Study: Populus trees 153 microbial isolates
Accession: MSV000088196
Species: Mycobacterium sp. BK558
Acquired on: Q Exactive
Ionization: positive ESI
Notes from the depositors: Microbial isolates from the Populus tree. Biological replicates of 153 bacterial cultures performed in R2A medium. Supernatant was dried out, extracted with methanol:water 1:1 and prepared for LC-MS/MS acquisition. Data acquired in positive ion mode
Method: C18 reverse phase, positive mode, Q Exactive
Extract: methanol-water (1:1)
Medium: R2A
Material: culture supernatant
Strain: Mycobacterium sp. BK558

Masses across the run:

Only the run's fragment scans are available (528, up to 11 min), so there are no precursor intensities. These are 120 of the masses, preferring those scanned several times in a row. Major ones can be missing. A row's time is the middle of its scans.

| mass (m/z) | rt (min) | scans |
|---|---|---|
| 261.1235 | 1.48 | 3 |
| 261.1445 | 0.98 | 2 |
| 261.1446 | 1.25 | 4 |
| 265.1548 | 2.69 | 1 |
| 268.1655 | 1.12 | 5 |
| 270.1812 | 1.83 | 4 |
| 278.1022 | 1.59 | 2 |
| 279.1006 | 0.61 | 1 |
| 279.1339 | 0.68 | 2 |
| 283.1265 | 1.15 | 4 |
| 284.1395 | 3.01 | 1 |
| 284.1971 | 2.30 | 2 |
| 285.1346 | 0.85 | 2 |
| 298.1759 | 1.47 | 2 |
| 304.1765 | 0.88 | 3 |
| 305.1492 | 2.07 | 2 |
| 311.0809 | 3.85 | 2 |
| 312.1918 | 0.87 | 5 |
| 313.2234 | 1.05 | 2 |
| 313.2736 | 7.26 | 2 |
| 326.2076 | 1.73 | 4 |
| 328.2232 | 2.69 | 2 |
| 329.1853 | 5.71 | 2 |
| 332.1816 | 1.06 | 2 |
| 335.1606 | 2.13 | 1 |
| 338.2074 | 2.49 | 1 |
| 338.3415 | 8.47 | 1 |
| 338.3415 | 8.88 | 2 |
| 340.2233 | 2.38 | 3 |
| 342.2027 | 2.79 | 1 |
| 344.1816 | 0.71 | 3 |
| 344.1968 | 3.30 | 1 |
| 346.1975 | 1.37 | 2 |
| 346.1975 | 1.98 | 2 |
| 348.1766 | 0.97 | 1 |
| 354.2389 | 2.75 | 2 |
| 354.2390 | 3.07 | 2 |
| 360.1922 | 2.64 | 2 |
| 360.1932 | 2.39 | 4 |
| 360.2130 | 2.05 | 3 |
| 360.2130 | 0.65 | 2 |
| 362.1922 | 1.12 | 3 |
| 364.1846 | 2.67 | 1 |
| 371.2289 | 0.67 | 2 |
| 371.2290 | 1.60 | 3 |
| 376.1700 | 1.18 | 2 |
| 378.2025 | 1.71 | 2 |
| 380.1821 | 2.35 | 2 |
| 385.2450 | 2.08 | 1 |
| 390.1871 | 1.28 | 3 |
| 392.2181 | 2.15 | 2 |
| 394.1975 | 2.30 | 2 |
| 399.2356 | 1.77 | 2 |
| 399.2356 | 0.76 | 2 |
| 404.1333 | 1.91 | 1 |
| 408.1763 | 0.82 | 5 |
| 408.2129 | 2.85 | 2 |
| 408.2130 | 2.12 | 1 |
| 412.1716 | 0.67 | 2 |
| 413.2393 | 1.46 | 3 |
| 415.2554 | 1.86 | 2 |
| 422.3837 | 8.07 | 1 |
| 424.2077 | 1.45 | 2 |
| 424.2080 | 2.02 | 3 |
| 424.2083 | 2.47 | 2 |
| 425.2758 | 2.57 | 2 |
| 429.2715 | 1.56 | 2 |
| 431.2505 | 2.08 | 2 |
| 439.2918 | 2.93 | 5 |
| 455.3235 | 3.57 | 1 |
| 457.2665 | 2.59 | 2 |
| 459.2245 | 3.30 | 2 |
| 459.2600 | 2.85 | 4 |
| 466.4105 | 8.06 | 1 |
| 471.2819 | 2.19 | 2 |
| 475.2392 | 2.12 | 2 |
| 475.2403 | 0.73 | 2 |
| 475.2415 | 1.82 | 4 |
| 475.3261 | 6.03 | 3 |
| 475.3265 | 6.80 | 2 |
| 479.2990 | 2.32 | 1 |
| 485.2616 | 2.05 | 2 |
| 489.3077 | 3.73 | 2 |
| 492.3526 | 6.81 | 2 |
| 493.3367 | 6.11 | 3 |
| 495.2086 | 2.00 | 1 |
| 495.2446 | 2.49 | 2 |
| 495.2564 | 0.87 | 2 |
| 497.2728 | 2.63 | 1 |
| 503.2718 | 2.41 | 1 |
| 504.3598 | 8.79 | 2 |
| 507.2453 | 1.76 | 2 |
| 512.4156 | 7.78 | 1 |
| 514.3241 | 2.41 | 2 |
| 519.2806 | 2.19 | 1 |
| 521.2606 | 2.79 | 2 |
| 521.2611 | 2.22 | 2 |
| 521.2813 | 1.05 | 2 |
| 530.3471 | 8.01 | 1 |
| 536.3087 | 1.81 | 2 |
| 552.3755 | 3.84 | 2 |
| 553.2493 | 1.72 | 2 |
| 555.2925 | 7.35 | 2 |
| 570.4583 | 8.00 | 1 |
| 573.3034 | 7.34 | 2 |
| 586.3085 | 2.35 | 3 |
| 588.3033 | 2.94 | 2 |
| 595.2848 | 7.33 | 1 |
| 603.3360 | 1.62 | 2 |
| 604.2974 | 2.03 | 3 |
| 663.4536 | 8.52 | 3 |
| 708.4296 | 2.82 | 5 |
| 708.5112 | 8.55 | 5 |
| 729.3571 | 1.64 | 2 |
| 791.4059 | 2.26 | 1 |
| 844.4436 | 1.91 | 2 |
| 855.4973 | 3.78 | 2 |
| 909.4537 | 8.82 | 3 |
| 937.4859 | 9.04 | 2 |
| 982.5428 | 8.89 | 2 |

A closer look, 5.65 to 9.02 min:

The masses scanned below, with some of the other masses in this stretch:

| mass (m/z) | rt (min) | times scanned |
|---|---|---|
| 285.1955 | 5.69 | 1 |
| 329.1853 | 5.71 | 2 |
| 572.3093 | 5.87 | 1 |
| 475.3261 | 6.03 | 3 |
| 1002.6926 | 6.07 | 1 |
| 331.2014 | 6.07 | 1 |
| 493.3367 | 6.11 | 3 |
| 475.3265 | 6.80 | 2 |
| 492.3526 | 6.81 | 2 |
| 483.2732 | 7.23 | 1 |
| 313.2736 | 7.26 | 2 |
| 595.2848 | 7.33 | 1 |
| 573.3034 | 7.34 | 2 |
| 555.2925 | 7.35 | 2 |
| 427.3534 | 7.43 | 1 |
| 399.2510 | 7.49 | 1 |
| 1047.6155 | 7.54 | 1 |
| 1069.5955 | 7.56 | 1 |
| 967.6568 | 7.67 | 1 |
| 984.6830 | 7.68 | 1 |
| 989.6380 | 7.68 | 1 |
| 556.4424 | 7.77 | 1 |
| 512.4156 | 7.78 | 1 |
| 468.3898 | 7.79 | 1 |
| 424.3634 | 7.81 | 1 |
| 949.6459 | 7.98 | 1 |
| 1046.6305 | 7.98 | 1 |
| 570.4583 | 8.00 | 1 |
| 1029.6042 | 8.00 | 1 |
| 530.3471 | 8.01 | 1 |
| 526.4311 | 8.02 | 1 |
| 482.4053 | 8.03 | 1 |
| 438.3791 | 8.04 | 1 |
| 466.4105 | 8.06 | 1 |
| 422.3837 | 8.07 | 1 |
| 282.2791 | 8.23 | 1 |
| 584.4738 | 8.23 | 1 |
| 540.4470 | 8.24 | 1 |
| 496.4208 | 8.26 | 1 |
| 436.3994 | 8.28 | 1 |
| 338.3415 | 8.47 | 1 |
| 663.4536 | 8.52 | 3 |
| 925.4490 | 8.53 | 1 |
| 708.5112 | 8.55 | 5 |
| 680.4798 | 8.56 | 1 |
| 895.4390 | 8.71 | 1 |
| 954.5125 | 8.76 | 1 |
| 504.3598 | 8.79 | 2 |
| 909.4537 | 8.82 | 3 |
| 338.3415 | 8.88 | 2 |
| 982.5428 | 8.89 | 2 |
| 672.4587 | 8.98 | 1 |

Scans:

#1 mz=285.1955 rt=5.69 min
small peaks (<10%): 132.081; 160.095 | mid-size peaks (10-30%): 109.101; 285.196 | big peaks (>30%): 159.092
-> The ion is C18H25N2O+.
Annotated peaks:
109.101 C8H13+ (C10H12N2O lost)
132.081 C9H10N+ (C9H15NO lost)
159.092 C10H11N2+ (C8H14O lost)
285.196 precursor

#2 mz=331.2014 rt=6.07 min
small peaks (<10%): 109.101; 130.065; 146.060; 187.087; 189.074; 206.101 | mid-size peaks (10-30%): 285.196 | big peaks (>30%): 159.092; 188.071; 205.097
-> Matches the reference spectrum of Trp-C8:0. Formula C19H26N2O3, ion [M+H]+, structure CCCCCCCC(=O)NC(Cc1c[nH]c2ccccc12)C(=O)O.
Annotated peaks:
109.101 C8H13+
130.065 C9H8N+ indolylmethyl (quinolinium)
146.060 C9H8NO+ (C10H19NO2 lost)
159.092 C10H11N2+ tryptophan immonium
187.087 C11H11N2O+ (C8H16O2 lost)
188.071 C11H10NO2+ (*C(Cc1c[nH]c2ccccc12)C(=O)O)
205.097 C11H13N2O2+ (*NC(Cc1c[nH]c2ccccc12)C(=O)O)
285.196 C18H25N2O+ (CH2O2 lost)

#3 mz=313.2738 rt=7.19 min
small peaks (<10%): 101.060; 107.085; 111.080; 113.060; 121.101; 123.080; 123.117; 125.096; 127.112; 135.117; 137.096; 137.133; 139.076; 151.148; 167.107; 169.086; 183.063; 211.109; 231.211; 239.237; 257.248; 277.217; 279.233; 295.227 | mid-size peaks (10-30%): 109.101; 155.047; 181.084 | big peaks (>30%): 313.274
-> The ion is C19H37O3+.
Annotated peaks:
101.060 C5H9O2+
107.085 C8H11+
109.101 C8H13+
111.080 C7H11O+
113.060 C6H9O2+
121.101 C9H13+
123.080 C8H11O+
123.117 C9H15+ (C10H22O3 lost)
125.096 C8H13O+ (C11H24O2 lost)
127.112 C8H15O+ (C11H22O2 lost)
135.117 C10H15+
137.096 C9H13O+
137.133 C10H17+ (C9H20O3 lost)
139.076 C8H11O2+
151.148 C11H19+ (C8H18O3 lost)
167.107 C10H15O2+
231.211 C17H27+
239.237 C16H31O+ (C3H6O2 lost)
257.248 C16H33O2+ (C3H4O lost)
279.233 C18H31O2+
313.274 precursor

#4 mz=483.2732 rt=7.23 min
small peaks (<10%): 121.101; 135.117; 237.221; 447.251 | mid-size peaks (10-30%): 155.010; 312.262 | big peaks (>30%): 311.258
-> Ion C22H44O9P+, likely [M+H]+ of C22H43O9P; structure open. Class: Glycerophospholipids.
Annotated peaks:
155.010 C3H8O5P+
311.258 C19H35O3+ (C3H9O6P lost)
447.251 C22H40O7P+ (2 H2O lost)

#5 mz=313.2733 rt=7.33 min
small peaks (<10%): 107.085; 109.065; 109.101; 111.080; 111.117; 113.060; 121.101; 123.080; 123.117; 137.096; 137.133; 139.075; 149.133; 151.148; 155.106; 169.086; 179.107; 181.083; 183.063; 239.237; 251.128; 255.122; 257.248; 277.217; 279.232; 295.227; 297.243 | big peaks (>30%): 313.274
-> The ion is C19H37O3+.
Annotated peaks:
107.085 C8H11+
109.065 C7H9O+
109.101 C8H13+
111.080 C7H11O+
111.117 C8H15+
113.060 C6H9O2+
121.101 C9H13+
123.080 C8H11O+
123.117 C9H15+ (C10H22O3 lost)
137.096 C9H13O+
137.133 C10H17+ (C9H20O3 lost)
139.075 C8H11O2+
149.133 C11H17+
151.148 C11H19+ (C8H18O3 lost)
155.106 C9H15O2+ (C10H22O lost)
239.237 C16H31O+ (C3H6O2 lost)
257.248 C16H33O2+ (C3H4O lost)
279.232 C18H31O2+
297.243 C18H33O3+ (CH4 lost)
313.274 precursor

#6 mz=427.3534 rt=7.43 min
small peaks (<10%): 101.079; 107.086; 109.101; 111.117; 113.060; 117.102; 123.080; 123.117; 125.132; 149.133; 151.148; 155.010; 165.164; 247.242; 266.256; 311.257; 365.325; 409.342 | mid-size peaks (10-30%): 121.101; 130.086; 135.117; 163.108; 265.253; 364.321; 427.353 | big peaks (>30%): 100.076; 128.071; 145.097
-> Ion C24H47N2O4+, likely [M+H]+ of C24H46N2O4; structure open. Class: Carboxylic acids and derivatives.
Annotated peaks:
100.076 C5H10NO+
109.101 C8H13+
111.117 C8H15+
117.102 C5H13N2O+
121.101 C9H13+
123.080 C8H11O+
128.071 C6H10NO2+
130.086 C6H12NO2+
135.117 C10H15+
145.097 C6H13N2O2+
163.108 C6H15N2O3+
247.242 C18H31+ (C6H16N2O4 lost)
265.253 C18H33O+ (C6H14N2O3 lost)
364.321 C23H42NO2+ (CH5NO2 lost)
409.342 C24H45N2O3+ (H2O lost)
427.353 precursor

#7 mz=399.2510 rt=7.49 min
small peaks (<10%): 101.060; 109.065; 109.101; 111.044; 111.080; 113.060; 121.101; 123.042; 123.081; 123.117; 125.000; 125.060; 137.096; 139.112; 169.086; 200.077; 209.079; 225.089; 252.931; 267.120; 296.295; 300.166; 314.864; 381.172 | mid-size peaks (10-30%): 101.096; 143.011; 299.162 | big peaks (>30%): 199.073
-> C18H39O7P, [M+H]+: Tri(butoxyethyl)phosphate or an isomer (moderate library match). CCCCOCCOP(=O)(OCCOCCCC)OCCOCCCC. (Organic phosphoric acids and derivatives).
Annotated peaks:
125.000 C2H6O4P+
143.011 C2H8O5P+
199.073 C6H16O5P+
225.089 C8H18O5P+ (C10H22O2 lost)
299.162 C12H28O6P+ (C6H12O lost)

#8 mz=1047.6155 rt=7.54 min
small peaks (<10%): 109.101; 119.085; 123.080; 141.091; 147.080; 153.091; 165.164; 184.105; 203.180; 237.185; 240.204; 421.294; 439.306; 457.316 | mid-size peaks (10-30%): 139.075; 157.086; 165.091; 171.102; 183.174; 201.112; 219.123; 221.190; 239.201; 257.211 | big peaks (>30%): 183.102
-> By mass alone: 171.102 C9H15O3+, 165.164 C12H21+, 157.086 C8H13O3+.

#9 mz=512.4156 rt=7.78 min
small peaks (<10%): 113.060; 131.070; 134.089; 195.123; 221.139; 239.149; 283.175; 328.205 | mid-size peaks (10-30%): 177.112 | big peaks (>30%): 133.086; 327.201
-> Ion C26H58NO8+, likely [M+NH4]+ of C26H54O8; structure open. Class: Organooxygen compounds.
Possible structures for C26H54O8 [M+NH4]+ (probability):
0.38 Dodecylheptaglycol, CCCCCCCCCCCCOCCOCCOCCOCCOCCOCCOCCO
0.04 CCCCCCCCCCC(C)OCCOCCOCCOCCOCCOCCOCCO (in silico)
0.04 CCCCCCCC(CCCC)OCCOCCOCCOCCOCCOCCOCCO
0.54 other
Annotated peaks:
133.086 C6H13O3+
177.112 C8H17O4+
221.139 C10H21O5+
239.149 C10H23O6+
283.175 C12H27O7+
327.201 C14H31O8+ (C12H27N lost)

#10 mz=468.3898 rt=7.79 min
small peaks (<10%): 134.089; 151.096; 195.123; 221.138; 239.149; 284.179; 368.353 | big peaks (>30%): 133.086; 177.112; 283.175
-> Ion C24H54NO7+, likely [M+NH4]+ of C24H50O7; structure open. Class: Organooxygen compounds.
Annotated peaks:
195.123 C8H19O5+
239.149 C10H23O6+
283.175 C12H27O7+ (C12H27N lost)

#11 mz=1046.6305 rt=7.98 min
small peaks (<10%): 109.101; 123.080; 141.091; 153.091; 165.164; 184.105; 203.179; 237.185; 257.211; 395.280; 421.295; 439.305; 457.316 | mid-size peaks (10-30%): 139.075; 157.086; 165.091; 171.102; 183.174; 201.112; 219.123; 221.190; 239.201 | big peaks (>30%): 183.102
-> By mass alone: 171.102 C9H15O3+, 157.086 C8H13O3+, 123.080 C8H11O+.

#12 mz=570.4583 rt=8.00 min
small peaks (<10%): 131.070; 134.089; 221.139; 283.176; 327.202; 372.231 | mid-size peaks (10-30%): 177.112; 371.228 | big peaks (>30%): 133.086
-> Ion C29H64NO9+, likely [M+NH4]+ of C29H60O9; structure open. Class: Organooxygen compounds.
Possible structures for C29H60O9 [M+NH4]+ (probability):
0.27 CCCCCCCCCCCC(C)OCCOCCOCCOCCOCCOCCOCCOCCO
0.18 CCCCCCCCCCCCCOCCOCCOCCOCCOCCOCCOCCOCCO
0.55 other
Annotated peaks:
133.086 C6H13O3+
177.112 C8H17O4+
221.139 C10H21O5+
283.176 C12H27O7+
327.202 C14H31O8+
371.228 C16H35O9+ (C13H29N lost)

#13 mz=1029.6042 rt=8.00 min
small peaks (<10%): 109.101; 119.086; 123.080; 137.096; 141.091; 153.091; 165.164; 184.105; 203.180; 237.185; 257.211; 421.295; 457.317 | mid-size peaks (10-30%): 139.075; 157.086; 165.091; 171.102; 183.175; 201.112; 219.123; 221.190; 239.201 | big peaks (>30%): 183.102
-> By mass alone: 171.102 C9H15O3+, 165.164 C12H21+, 157.086 C8H13O3+, 141.091 C8H13O2+, 123.080 C8H11O+, 109.101 C8H13+.

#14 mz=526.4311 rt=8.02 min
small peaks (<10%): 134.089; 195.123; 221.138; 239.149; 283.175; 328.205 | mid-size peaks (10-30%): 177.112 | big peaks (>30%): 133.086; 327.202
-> Ion C27H60NO8+, likely [M+NH4]+ of C27H56O8; structure open. Class: Organooxygen compounds.
Possible structures for C27H56O8 [M+NH4]+ (probability):
0.17 CCCCCCCCCCCCCOCCOCCOCCOCCOCCOCCOCCO
0.09 CCCCCCCCCCCC(C)OCCOCCOCCOCCOCCOCCOCCO (in silico)
0.74 other
Annotated peaks:
239.149 C10H23O6+
283.175 C12H27O7+
327.202 C14H31O8+ (C13H29N lost)

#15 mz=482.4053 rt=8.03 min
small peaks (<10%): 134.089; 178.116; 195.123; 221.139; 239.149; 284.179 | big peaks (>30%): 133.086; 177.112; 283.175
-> Ion C25H56NO7+, likely [M+NH4]+ of C25H52O7; structure open. Class: Organooxygen compounds.
Possible structures for C25H52O7 [M+NH4]+ (probability):
0.24 CCCCCCCCCCCCCOCCOCCOCCOCCOCCOCCO
0.08 CCCCCCCCCCCC(C)OCCOCCOCCOCCOCCOCCO (in silico)
0.68 other
Annotated peaks:
195.123 C8H19O5+
239.149 C10H23O6+
283.175 C12H27O7+ (C13H29N lost)

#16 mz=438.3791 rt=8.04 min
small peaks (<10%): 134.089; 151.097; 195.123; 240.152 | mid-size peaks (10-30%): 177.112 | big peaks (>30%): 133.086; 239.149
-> Ion C23H52NO6+, likely [M+NH4]+ of C23H48O6; structure open. Class: Organooxygen compounds.
Possible structures for C23H48O6 [M+NH4]+ (probability):
0.13 2-[2-[2-[2-(2-tridecoxyethoxy)ethoxy]ethoxy]ethoxy]ethanol, CCCCCCCCCCCCCOCCOCCOCCOCCOCCO
0.12 CCCCCCCCCCCC(C)OCCOCCOCCOCCOCCO (in silico)
0.75 other
Annotated peaks:
151.097 C6H15O4+
195.123 C8H19O5+
239.149 C10H23O6+ (C13H29N lost)

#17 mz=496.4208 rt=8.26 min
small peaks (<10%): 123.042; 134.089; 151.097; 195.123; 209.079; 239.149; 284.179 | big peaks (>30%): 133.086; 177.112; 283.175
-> Ion C26H58NO7+, likely [M+NH4]+ of C26H54O7; structure open. Class: Organooxygen compounds.
Possible structures for C26H54O7 [M+NH4]+ (probability):
0.43 3,6,9,12,15,18-Hexaoxadotriacontan-1-ol, CCCCCCCCCCCCCCOCCOCCOCCOCCOCCOCCO
0.07 CCCCCCCCCCCCC(C)OCCOCCOCCOCCOCCOCCO (in silico)
0.50 other
Annotated peaks:
195.123 C8H19O5+
239.149 C10H23O6+
283.175 C12H27O7+

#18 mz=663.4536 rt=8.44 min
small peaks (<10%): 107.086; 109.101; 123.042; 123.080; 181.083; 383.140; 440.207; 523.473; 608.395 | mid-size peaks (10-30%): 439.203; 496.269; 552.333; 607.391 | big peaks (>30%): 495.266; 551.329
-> Formula C42H63O4P, ion [M+H]+. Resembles Tris(2,4-di-tert-butylphenyl)phosphate (CC(C)(C)c1ccc(OP(=O)(Oc2ccc(C(C)(C)C)cc2C(C)(C)C)Oc2ccc(C(C)(C)C)cc2C(C)(C)C)c(C(C)(C)C)c1) but not peak for peak; possibly an isomer. (Organic phosphoric acids and derivatives).
Annotated peaks:
383.140 C22H24O4P+
439.203 C26H32O4P+
495.266 C30H40O4P+ (C12H24 lost)
551.329 C34H48O4P+ (C8H16 lost)
607.391 C38H56O4P+ (C4H8 lost)

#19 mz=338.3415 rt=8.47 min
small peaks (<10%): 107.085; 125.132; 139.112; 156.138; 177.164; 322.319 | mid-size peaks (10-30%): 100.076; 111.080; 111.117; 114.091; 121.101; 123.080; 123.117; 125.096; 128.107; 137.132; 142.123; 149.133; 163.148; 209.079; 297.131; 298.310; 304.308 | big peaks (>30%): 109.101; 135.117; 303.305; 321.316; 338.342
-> [M+H]+ of C22H43NO. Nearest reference: FA 22:1 amide; the fit is partial. Double-bond position and branching are not determined. Class: fatty acid amide.
Annotated peaks:
100.076 C5H10NO+
107.085 C8H11+
109.101 C8H13+
111.117 C8H15+
114.091 C6H12NO+
121.101 C9H13+
123.117 C9H15+
125.096 C8H13O+
128.107 C7H14NO+
135.117 C10H15+
137.132 C10H17+
139.112 C9H15O+ (C13H29N lost)
142.123 C8H16NO+ (C14H28 lost)
149.133 C11H17+
156.138 C9H18NO+ (C13H26 lost)
163.148 C12H19+
177.164 C13H21+
303.305 C22H39+ (H2O + NH3 lost)
321.316 C22H41O+ (NH3 lost)
338.342 precursor

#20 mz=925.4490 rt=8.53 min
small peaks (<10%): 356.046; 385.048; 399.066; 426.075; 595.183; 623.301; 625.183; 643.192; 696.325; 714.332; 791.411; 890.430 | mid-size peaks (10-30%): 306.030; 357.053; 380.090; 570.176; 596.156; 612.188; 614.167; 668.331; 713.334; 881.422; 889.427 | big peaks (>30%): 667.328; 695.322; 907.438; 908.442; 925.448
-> Neutral losses: H2O to 907.438, 2 H2O to 889.427.

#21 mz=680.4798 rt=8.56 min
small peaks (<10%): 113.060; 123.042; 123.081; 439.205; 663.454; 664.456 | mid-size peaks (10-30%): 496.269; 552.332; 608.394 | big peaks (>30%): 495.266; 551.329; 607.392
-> Comes out with scan 18, and together they fit one molecule, C42H63O4P, as [M+H]+ there and [M+NH4]+ here. [M+NH4]+ of C42H63O4P, probably Tris(2,4-di-tert-butylphenyl)phosphate, CC(C)(C)c1ccc(OP(=O)(Oc2ccc(C(C)(C)C)cc2C(C)(C)C)Oc2ccc(C(C)(C)C)cc2C(C)(C)C)c(C(C)(C)C)c1. Class: Organic phosphoric acids and derivatives.
Possible structures for C42H63O4P [M+NH4]+ (probability):
0.79 Tris(2,4-di-tert-butylphenyl)phosphate, CC(C)(C)c1ccc(OP(=O)(Oc2ccc(C(C)(C)C)cc2C(C)(C)C)Oc2ccc(C(C)(C)C)cc2C(C)(C)C)c(C(C)(C)C)c1
0.21 other
Annotated peaks:
495.266 C30H40O4P+ (C12H27N lost)
551.329 C34H48O4P+ (C8H19N lost)
607.392 C38H56O4P+ (C4H11N lost)
663.454 C42H64O4P+ (NH3 lost)

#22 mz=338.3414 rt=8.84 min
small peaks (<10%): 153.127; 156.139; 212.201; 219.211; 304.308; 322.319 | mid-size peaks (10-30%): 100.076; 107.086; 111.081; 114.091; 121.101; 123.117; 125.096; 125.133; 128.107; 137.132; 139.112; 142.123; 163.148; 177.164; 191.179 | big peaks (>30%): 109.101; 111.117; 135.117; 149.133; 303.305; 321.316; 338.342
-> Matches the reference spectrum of FA 22:1 amide: C22H43NO, ion [M+H]+. (fatty acid amide).
Annotated peaks:
109.101 C8H13+
111.117 C8H15+
114.091 C6H12NO+
121.101 C9H13+
123.117 C9H15+
125.133 C9H17+
128.107 C7H14NO+
135.117 C10H15+
137.132 C10H17+
139.112 C9H15O+ (C13H29N lost)
142.123 C8H16NO+ (C14H28 lost)
149.133 C11H17+
153.127 C10H17O+ (C12H27N lost)
156.139 C9H18NO+ (C13H26 lost)
163.148 C12H19+
177.164 C13H21+
212.201 C13H26NO+ (C9H18 lost)
303.305 C22H39+ (H2O + NH3 lost)
321.316 C22H41O+ (NH3 lost)
338.342 precursor

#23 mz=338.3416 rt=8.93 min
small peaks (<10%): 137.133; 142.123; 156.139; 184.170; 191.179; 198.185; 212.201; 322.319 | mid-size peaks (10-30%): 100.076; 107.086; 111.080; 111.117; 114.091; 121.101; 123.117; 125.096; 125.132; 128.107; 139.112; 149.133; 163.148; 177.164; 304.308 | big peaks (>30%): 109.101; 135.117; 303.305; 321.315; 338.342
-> Ion C22H44NO+, likely [M+H]+ of C22H43NO; structure open. Class: Fatty Acyls.
Annotated peaks:
100.076 C5H10NO+
107.086 C8H11+
109.101 C8H13+
111.080 C7H11O+
111.117 C8H15+
114.091 C6H12NO+
121.101 C9H13+
123.117 C9H15+
125.096 C8H13O+
125.132 C9H17+
128.107 C7H14NO+
135.117 C10H15+
137.133 C10H17+
139.112 C9H15O+ (C13H29N lost)
142.123 C8H16NO+ (C14H28 lost)
149.133 C11H17+
156.139 C9H18NO+ (C13H26 lost)
163.148 C12H19+
177.164 C13H21+
184.170 C11H22NO+ (C11H22 lost)
198.185 C12H24NO+ (C10H20 lost)
212.201 C13H26NO+ (C9H18 lost)
303.305 C22H39+ (H2O + NH3 lost)
321.315 C22H41O+ (NH3 lost)
338.342 precursor

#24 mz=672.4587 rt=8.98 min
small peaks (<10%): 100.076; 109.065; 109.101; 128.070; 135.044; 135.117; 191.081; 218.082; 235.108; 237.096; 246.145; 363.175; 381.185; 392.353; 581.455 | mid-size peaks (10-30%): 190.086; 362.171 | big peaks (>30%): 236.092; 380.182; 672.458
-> By mass alone: 128.070 C6H10NO2+, 100.076 C5H10NO+. Formula candidates: C38H62N3O7+ 0.27.

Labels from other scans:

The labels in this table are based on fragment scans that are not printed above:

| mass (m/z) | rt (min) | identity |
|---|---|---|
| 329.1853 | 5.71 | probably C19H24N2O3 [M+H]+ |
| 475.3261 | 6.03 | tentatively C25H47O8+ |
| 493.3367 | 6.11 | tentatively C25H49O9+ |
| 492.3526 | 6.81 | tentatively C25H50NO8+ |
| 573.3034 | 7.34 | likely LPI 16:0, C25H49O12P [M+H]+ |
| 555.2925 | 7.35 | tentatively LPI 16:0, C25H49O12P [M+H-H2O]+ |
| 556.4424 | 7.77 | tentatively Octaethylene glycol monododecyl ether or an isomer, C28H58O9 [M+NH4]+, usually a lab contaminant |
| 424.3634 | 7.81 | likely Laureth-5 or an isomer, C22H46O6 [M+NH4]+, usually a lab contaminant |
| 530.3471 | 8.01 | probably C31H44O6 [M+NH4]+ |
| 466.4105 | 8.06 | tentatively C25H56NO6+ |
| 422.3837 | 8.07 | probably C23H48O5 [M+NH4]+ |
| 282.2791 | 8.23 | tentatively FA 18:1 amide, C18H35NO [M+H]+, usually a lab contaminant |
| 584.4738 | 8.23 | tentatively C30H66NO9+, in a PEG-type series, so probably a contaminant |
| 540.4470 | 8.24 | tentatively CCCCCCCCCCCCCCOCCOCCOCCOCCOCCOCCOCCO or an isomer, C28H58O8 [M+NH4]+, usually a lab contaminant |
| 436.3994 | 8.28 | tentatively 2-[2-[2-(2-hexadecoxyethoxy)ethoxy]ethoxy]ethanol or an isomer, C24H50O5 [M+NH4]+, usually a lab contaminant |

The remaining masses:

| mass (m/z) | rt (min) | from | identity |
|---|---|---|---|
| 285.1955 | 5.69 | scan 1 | C18H25N2O+ |
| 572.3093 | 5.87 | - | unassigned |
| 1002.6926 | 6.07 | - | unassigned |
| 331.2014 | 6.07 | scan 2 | putatively Trp-C8:0, C19H26N2O3 [M+H]+ |
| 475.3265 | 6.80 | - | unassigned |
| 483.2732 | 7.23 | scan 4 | probably C22H43O9P [M+H]+ |
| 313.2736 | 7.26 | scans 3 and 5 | C19H37O3+ |
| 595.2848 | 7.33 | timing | probably [M+Na]+ of the molecule that gives 573.3034 (likely LPI 16:0) |
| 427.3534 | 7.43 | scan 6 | probably C24H46N2O4 [M+H]+ |
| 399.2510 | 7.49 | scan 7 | tentatively Tri(butoxyethyl)phosphate or an isomer, C18H39O7P [M+H]+, usually a lab contaminant |
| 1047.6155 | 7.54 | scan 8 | unassigned |
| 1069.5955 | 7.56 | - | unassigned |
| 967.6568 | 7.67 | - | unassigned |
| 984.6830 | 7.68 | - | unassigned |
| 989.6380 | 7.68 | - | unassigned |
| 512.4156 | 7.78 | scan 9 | probably C26H54O8 [M+NH4]+ |
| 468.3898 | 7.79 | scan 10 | probably C24H50O7 [M+NH4]+ |
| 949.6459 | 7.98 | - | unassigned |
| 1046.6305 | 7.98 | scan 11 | unassigned |
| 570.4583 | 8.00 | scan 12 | probably C29H60O9 [M+NH4]+ |
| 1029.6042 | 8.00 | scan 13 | unassigned |
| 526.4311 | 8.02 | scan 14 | probably C27H56O8 [M+NH4]+ |
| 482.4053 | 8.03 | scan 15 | probably C25H52O7 [M+NH4]+ |
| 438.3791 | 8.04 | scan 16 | probably C23H48O6 [M+NH4]+ |
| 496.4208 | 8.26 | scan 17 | probably C26H54O7 [M+NH4]+, in a PEG-type series, so probably a contaminant |
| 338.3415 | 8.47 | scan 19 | tentatively FA 22:1 amide or an isomer, C22H43NO [M+H]+, usually a lab contaminant |
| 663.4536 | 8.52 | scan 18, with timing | probably [M+H]+ of the molecule that gives 680.4798 (likely Tris(2,4-di-tert-butylphenyl)phosphate), usually a lab contaminant |
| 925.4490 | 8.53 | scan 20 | unassigned |
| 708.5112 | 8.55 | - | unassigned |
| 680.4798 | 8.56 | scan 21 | likely Tris(2,4-di-tert-butylphenyl)phosphate, C42H63O4P [M+NH4]+, usually a lab contaminant |
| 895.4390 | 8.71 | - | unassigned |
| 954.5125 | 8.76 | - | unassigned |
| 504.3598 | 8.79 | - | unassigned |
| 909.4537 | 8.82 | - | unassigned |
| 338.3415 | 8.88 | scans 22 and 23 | putatively FA 22:1 amide, C22H43NO [M+H]+, usually a lab contaminant |
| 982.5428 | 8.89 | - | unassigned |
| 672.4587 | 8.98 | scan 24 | unassigned |

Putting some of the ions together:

- At 7.34 min, 2 masses probably come from one molecule, likely LPI 16:0 (C25H49O12P): 573.3034 [M+H]+ and 595.2848 [M+Na]+.
- At 8.56 min, 2 masses probably come from one molecule, likely Tris(2,4-di-tert-butylphenyl)phosphate (C42H63O4P), usually a lab contaminant: 680.4798 [M+NH4]+ and 663.4536 [M+H]+.